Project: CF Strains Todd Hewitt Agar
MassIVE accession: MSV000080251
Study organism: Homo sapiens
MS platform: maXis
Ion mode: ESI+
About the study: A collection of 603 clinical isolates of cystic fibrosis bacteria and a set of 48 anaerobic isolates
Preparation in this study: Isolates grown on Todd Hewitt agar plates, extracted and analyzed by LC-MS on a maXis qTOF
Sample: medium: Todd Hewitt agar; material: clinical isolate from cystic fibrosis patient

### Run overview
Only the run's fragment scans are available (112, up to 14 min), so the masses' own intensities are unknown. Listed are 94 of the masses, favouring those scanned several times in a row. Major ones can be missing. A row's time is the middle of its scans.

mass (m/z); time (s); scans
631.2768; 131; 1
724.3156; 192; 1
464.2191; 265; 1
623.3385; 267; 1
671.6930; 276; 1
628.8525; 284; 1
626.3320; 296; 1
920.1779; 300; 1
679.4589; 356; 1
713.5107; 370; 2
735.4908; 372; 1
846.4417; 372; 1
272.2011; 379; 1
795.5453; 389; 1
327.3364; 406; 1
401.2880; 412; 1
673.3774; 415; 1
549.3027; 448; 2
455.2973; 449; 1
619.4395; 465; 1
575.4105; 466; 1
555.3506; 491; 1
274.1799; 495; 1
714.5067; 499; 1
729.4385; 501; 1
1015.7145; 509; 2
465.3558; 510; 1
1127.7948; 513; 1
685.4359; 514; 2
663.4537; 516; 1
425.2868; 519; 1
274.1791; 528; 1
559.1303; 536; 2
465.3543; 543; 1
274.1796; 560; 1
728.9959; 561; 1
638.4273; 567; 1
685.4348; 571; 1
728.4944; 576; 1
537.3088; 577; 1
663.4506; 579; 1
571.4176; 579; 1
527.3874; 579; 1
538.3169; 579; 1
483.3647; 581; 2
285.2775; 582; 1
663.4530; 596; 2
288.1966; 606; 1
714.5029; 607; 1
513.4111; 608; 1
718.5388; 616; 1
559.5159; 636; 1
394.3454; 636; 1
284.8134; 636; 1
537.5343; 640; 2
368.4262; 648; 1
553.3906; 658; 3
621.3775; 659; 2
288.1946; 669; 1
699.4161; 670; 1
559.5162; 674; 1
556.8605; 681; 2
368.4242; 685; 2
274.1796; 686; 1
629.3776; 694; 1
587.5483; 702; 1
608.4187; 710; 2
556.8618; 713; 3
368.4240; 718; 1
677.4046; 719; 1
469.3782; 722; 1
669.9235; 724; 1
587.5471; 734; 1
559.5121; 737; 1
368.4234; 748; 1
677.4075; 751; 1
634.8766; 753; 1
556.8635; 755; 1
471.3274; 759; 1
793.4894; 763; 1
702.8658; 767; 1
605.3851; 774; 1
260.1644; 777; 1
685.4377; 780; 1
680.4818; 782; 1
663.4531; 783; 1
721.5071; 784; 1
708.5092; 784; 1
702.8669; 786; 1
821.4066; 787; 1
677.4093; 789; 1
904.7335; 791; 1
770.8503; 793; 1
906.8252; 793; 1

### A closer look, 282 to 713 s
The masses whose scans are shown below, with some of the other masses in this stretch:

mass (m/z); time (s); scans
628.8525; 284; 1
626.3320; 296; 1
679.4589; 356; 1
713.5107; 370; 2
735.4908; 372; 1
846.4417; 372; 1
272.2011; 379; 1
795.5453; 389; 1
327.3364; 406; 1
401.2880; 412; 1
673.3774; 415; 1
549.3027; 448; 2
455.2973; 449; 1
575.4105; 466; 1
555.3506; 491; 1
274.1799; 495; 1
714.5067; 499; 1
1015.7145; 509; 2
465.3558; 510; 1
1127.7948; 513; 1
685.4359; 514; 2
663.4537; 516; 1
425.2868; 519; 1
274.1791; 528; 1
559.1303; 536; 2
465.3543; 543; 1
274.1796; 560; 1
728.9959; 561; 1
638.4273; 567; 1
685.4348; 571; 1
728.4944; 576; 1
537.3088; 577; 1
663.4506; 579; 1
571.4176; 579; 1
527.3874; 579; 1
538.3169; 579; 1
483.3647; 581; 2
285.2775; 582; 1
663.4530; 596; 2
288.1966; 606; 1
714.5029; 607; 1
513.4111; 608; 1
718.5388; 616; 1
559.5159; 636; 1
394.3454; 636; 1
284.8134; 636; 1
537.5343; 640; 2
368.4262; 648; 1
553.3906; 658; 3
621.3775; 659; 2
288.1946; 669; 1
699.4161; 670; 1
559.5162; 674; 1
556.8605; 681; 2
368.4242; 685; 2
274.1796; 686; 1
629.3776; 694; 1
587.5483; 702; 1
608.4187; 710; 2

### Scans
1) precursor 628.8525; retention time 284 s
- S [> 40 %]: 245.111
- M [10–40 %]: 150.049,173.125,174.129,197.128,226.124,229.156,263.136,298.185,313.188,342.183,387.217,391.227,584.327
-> Unassigned.

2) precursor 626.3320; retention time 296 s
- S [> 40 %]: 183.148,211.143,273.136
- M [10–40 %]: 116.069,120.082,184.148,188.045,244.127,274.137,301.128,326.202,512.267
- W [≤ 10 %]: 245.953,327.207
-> Likely formula C31H43N7O7 ([M+H]+, ion C31H44N7O7+). This scan alone may not settle the call.
Fragment ions:
- 326.202 = C11H28N5O6+
- 211.143 = C11H19N2O2+
- 188.045 = C9H6N3O2+
- 183.148 = C10H19N2O+
- 116.069 = C5H10NO2+

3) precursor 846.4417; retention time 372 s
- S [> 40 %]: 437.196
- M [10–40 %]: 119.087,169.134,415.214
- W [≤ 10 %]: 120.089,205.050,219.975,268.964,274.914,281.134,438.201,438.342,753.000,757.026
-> Best ion formula, uncertain: C48H64NO12+. Another ion of the same compound would help confirm this.
Fragment ions:
- 438.342 = C22H48NO7+
- 437.196 = C26H29O6+
- 205.050 = C11H9O4+

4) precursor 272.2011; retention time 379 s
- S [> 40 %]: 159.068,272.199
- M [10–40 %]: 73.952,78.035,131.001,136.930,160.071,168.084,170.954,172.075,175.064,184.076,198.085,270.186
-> Likely formula C18H25NO ([M+H]+, ion C18H26NO+).

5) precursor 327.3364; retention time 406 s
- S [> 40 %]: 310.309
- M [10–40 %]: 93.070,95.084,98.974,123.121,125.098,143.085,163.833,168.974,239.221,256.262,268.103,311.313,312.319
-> Likely formula C20H42N2O ([M+H]+, ion C20H43N2O+).

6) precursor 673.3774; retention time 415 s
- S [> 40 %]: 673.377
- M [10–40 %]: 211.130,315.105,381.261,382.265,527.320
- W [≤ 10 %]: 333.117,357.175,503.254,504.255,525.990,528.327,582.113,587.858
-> Best ion formula, uncertain: C32H58NaO13+.

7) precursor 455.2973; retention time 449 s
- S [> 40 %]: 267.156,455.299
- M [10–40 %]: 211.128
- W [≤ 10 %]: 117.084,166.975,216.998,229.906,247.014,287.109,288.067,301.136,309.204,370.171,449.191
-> Best ion formula, uncertain: C23H44NaO7+. This scan alone may not settle the call.

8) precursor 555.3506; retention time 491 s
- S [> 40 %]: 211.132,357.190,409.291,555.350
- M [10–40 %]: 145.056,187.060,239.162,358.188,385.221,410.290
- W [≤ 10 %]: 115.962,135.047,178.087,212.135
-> Best ion formula, uncertain: C28H52NaO9+. This scan alone may not settle the call.
Fragment ions:
- 555.350 = precursor
- 409.291 = C22H42NaO5+
- 357.190 = C18H29O7+
- 187.060 = C8H11O5+

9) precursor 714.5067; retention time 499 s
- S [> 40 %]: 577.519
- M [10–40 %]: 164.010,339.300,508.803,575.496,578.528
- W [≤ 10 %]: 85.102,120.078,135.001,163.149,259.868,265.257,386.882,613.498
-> Best ion formula, uncertain: C39H73NO8P+. This scan alone may not settle the call.
Fragment ions:
- 577.519 = C37H69O4+
- 164.010 = C4H7NO4P+
- 85.102 = C6H13+

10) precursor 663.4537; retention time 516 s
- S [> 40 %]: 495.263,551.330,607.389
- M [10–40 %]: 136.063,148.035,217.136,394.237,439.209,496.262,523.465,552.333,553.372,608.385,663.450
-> [M+H]+ of C42H63O4P; best candidate, uncertain: Tris(2,4-di-tert-butylphenyl)phosphate, CC(C)(C)c1ccc(OP(=O)(Oc2ccc(C(C)(C)C)cc2C(C)(C)C)Oc2ccc(C(C)(C)C)cc2C(C)(C)C)c(C(C)(C)C)c1. Class: Organic phosphoric acids and derivatives.
Structure candidates for C42H63O4P [M+H]+, most likely first:
- Tris(2,4-di-tert-butylphenyl)phosphate, CC(C)(C)c1ccc(OP(=O)(Oc2ccc(C(C)(C)C)cc2C(C)(C)C)Oc2ccc(C(C)(C)C)cc2C(C)(C)C)c(C(C)(C)C)c1 (54%)
- tris(2,6-ditert-butylphenyl) phosphate, CC(C)(C)c1cccc(C(C)(C)C)c1OP(=O)(Oc1c(C(C)(C)C)cccc1C(C)(C)C)Oc1c(C(C)(C)C)cccc1C(C)(C)C (5%)
- none of these (41%)
Fragment ions:
- 663.450 = precursor
- 607.389 = C38H56O4P+
- 551.330 = C34H48O4P+
- 495.263 = C30H40O4P+

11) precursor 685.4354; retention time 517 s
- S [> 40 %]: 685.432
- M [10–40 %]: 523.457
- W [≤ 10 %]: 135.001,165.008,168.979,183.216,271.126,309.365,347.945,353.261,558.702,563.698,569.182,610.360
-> Appears at about the same time as scan 10, and together they fit one molecule, C42H63O4P, as [M+H]+ there and [M+Na]+ here. That would make the ion C42H63NaO4P+.

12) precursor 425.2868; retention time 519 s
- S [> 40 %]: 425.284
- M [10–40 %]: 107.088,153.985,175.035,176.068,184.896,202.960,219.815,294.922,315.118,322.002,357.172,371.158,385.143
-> Best ion formula, uncertain: C22H42NaO6+. This scan alone may not settle the call. Much of the strong signal is not assigned to this ion.

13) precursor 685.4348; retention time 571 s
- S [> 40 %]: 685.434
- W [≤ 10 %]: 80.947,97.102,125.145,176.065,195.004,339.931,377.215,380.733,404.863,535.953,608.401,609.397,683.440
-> Composition C42H63NaO4P+; not identified further. Another ion of the same compound would help confirm this.

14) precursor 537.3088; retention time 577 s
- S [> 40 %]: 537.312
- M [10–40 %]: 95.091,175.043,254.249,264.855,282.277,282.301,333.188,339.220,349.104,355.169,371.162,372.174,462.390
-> Best ion formula, uncertain: C31H47NaO4P+. Another ion of the same compound would help confirm this. Much of the strong signal is not assigned to this ion.

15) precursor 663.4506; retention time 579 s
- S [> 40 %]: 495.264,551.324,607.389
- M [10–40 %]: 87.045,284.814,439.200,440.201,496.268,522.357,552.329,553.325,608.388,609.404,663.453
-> Tentatively Tris(2,4-di-tert-butylphenyl)phosphate, CC(C)(C)c1ccc(OP(=O)(Oc2ccc(C(C)(C)C)cc2C(C)(C)C)Oc2ccc(C(C)(C)C)cc2C(C)(C)C)c(C(C)(C)C)c1 or a related isomer (C42H63O4P, [M+H]+). This scan alone may not settle the call.
Structure candidates for C42H63O4P [M+H]+, most likely first:
- Tris(2,4-di-tert-butylphenyl)phosphate, CC(C)(C)c1ccc(OP(=O)(Oc2ccc(C(C)(C)C)cc2C(C)(C)C)Oc2ccc(C(C)(C)C)cc2C(C)(C)C)c(C(C)(C)C)c1 (42%)
- tris(2,6-ditert-butylphenyl) phosphate, CC(C)(C)c1cccc(C(C)(C)C)c1OP(=O)(Oc1c(C(C)(C)C)cccc1C(C)(C)C)Oc1c(C(C)(C)C)cccc1C(C)(C)C (7%)
- none of these (51%)
Fragment ions:
- 663.453 = precursor
- 609.404 = C38H58O4P+
- 607.389 = C38H56O4P+
- 551.324 = C34H48O4P+
- 495.264 = C30H40O4P+
- 439.200 = C26H32O4P+

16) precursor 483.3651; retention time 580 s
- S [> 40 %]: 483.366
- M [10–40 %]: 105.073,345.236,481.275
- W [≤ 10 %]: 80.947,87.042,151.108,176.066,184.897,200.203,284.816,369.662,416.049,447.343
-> Best ion formula, uncertain: C26H52NaO6+. Another ion of the same compound would help confirm this.

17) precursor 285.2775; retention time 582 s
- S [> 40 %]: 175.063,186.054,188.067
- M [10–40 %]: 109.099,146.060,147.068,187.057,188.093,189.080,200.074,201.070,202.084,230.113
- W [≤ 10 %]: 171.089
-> No confident match or formula.

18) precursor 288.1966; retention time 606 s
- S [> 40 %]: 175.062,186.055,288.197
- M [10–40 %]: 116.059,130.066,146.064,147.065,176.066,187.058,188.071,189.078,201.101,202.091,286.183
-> Composition C18H26NO2+; not identified further.

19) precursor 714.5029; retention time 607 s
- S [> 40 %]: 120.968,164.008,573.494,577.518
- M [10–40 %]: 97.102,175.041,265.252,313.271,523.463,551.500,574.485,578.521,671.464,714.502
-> Likely the lipid PE 32:0 (C37H74NO8P, [M+Na]+). Another ion of the same compound would help confirm this.
Fragment ions:
- 714.502 = precursor
- 671.464 = C35H69NaO8P+
- 574.485 = C36H64NO4+
- 313.271 = C19H37O3+
- 265.252 = C18H33O+
- 164.008 = C2H8NNaO4P+
- 120.968 = C2H2O4P+
- 97.102 = C7H13+

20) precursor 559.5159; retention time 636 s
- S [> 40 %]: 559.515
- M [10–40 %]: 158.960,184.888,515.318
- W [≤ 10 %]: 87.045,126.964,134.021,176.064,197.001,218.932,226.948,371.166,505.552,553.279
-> Best ion formula, uncertain: C34H68N2NaO2+. Another ion of the same compound would help confirm this.

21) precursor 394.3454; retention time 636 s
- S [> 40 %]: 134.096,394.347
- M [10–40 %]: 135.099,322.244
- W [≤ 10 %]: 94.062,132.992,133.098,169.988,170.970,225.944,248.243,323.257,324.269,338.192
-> [M+H]+ of C28H43N, probably DODPA, CC(C)(C)CC(C)(C)c1ccc(Nc2ccc(C(C)(C)CC(C)(C)C)cc2)cc1.

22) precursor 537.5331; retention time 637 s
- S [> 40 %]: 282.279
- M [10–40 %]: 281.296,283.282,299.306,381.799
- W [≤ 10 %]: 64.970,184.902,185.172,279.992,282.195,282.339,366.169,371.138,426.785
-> Best ion formula, uncertain: C34H69N2O2+.
Structure candidates for C34H68N2O2 [M+H]+, most likely first:
- N-[2-(hexadecanoylamino)ethyl]hexadecanamide, CCCCCCCCCCCCCCCC(=O)NCCNC(=O)CCCCCCCCCCCCCCC (31%)
- none of these (69%)
Fragment ions:
- 299.306 = C18H39N2O+
- 282.279 = C18H36NO+
- 281.296 = C18H37N2+

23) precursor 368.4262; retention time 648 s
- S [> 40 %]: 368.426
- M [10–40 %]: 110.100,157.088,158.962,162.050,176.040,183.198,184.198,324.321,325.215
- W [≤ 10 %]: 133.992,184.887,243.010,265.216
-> Best ion formula, uncertain: C25H54N+. This scan alone may not settle the call.

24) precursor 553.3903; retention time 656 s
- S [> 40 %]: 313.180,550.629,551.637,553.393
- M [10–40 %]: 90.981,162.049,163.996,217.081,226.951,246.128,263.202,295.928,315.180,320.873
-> Best ion formula, uncertain: C33H54NaO5+. This scan alone may not settle the call. Much of the strong signal is not assigned to this ion.

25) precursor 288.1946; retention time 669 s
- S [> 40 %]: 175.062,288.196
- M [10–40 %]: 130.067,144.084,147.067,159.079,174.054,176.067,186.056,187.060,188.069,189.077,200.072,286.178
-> Best ion formula, uncertain: C18H26NO2+. Class: Quinolines and derivatives.
Fragment ions:
- 288.196 = precursor
- 188.069 = C11H10NO2+
- 174.054 = C10H8NO2+
- 159.079 = C11H11O+

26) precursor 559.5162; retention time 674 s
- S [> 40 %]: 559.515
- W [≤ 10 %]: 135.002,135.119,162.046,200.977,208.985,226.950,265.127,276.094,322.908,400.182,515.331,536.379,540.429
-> Best ion formula, uncertain: C34H68N2NaO2+. Another ion of the same compound would help confirm this.

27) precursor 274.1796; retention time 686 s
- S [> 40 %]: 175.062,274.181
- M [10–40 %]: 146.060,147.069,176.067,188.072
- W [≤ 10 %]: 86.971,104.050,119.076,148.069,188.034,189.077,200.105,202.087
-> Likely formula C17H23NO2 ([M+H]+, ion C17H24NO2+). This scan alone may not settle the call.
Fragment ions:
- 274.181 = precursor
- 202.087 = C12H12NO2+
- 200.105 = C13H14NO+
- 146.060 = C9H8NO+
- 104.050 = C7H6N+

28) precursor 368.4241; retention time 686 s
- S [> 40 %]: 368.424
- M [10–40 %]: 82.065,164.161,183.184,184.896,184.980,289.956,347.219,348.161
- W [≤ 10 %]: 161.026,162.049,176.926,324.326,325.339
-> Best ion formula, uncertain: C25H54N+.

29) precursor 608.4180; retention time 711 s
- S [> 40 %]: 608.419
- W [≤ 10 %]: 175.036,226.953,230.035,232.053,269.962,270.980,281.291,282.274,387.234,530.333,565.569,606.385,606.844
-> Best ion formula, uncertain: C36H60NNaO3P+. Another ion of the same compound would help confirm this.

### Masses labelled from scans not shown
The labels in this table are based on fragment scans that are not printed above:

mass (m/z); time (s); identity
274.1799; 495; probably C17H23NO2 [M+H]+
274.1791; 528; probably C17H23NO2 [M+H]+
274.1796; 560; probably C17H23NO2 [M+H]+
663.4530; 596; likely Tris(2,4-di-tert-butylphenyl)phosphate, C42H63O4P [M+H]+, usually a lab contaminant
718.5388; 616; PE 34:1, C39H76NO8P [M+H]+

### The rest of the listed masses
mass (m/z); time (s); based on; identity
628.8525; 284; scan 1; unknown
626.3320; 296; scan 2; probably C31H43N7O7 [M+H]+
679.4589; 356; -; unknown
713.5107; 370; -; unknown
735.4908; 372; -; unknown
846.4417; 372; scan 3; tentatively C48H64NO12+
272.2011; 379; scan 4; probably C18H25NO [M+H]+
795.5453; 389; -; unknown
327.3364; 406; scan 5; probably C20H42N2O [M+H]+
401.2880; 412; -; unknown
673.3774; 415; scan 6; tentatively C32H58NaO13+
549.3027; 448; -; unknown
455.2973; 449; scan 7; tentatively C23H44NaO7+
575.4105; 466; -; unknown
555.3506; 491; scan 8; tentatively C28H52NaO9+
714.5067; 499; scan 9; tentatively C39H73NO8P+
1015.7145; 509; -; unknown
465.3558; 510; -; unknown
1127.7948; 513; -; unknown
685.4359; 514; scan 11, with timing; probably [M+Na]+ of the molecule that gives 663.4537 (tentatively Tris(2,4-di-tert-butylphenyl)phosphate), usually a lab contaminant
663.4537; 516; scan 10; tentatively Tris(2,4-di-tert-butylphenyl)phosphate, C42H63O4P [M+H]+, usually a lab contaminant
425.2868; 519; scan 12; tentatively C22H42NaO6+ (the spectrum may be mixed)
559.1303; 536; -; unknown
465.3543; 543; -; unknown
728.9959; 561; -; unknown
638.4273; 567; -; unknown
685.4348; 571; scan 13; probably C42H63NaO4P+
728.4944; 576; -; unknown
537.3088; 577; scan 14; tentatively C31H47NaO4P+ (the spectrum may be mixed)
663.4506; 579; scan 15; tentatively Tris(2,4-di-tert-butylphenyl)phosphate or an isomer, C42H63O4P [M+H]+, usually a lab contaminant
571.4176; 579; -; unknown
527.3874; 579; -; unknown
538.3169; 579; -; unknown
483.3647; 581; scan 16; tentatively C26H52NaO6+
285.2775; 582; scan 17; unknown
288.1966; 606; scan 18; probably C18H26NO2+
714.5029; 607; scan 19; likely PE 32:0, C37H74NO8P [M+Na]+
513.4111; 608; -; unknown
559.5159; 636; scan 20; tentatively C34H68N2NaO2+
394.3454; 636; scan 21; likely DODPA, C28H43N [M+H]+, usually a lab contaminant
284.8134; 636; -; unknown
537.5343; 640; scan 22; tentatively C34H69N2O2+
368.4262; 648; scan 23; tentatively C25H54N+
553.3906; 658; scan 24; tentatively C33H54NaO5+ (the spectrum may be mixed)
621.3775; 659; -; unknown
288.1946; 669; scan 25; tentatively C18H26NO2+
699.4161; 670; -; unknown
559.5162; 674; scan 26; tentatively C34H68N2NaO2+
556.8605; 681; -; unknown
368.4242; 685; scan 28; tentatively C25H54N+
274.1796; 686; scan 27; probably C17H23NO2 [M+H]+
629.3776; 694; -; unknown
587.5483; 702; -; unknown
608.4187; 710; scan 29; tentatively C36H60NNaO3P+

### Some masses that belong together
- At 516 s, 2 masses probably come from one molecule, tentatively Tris(2,4-di-tert-butylphenyl)phosphate (C42H63O4P), usually a lab contaminant: 663.4537 [M+H]+ and 685.4359 [M+Na]+.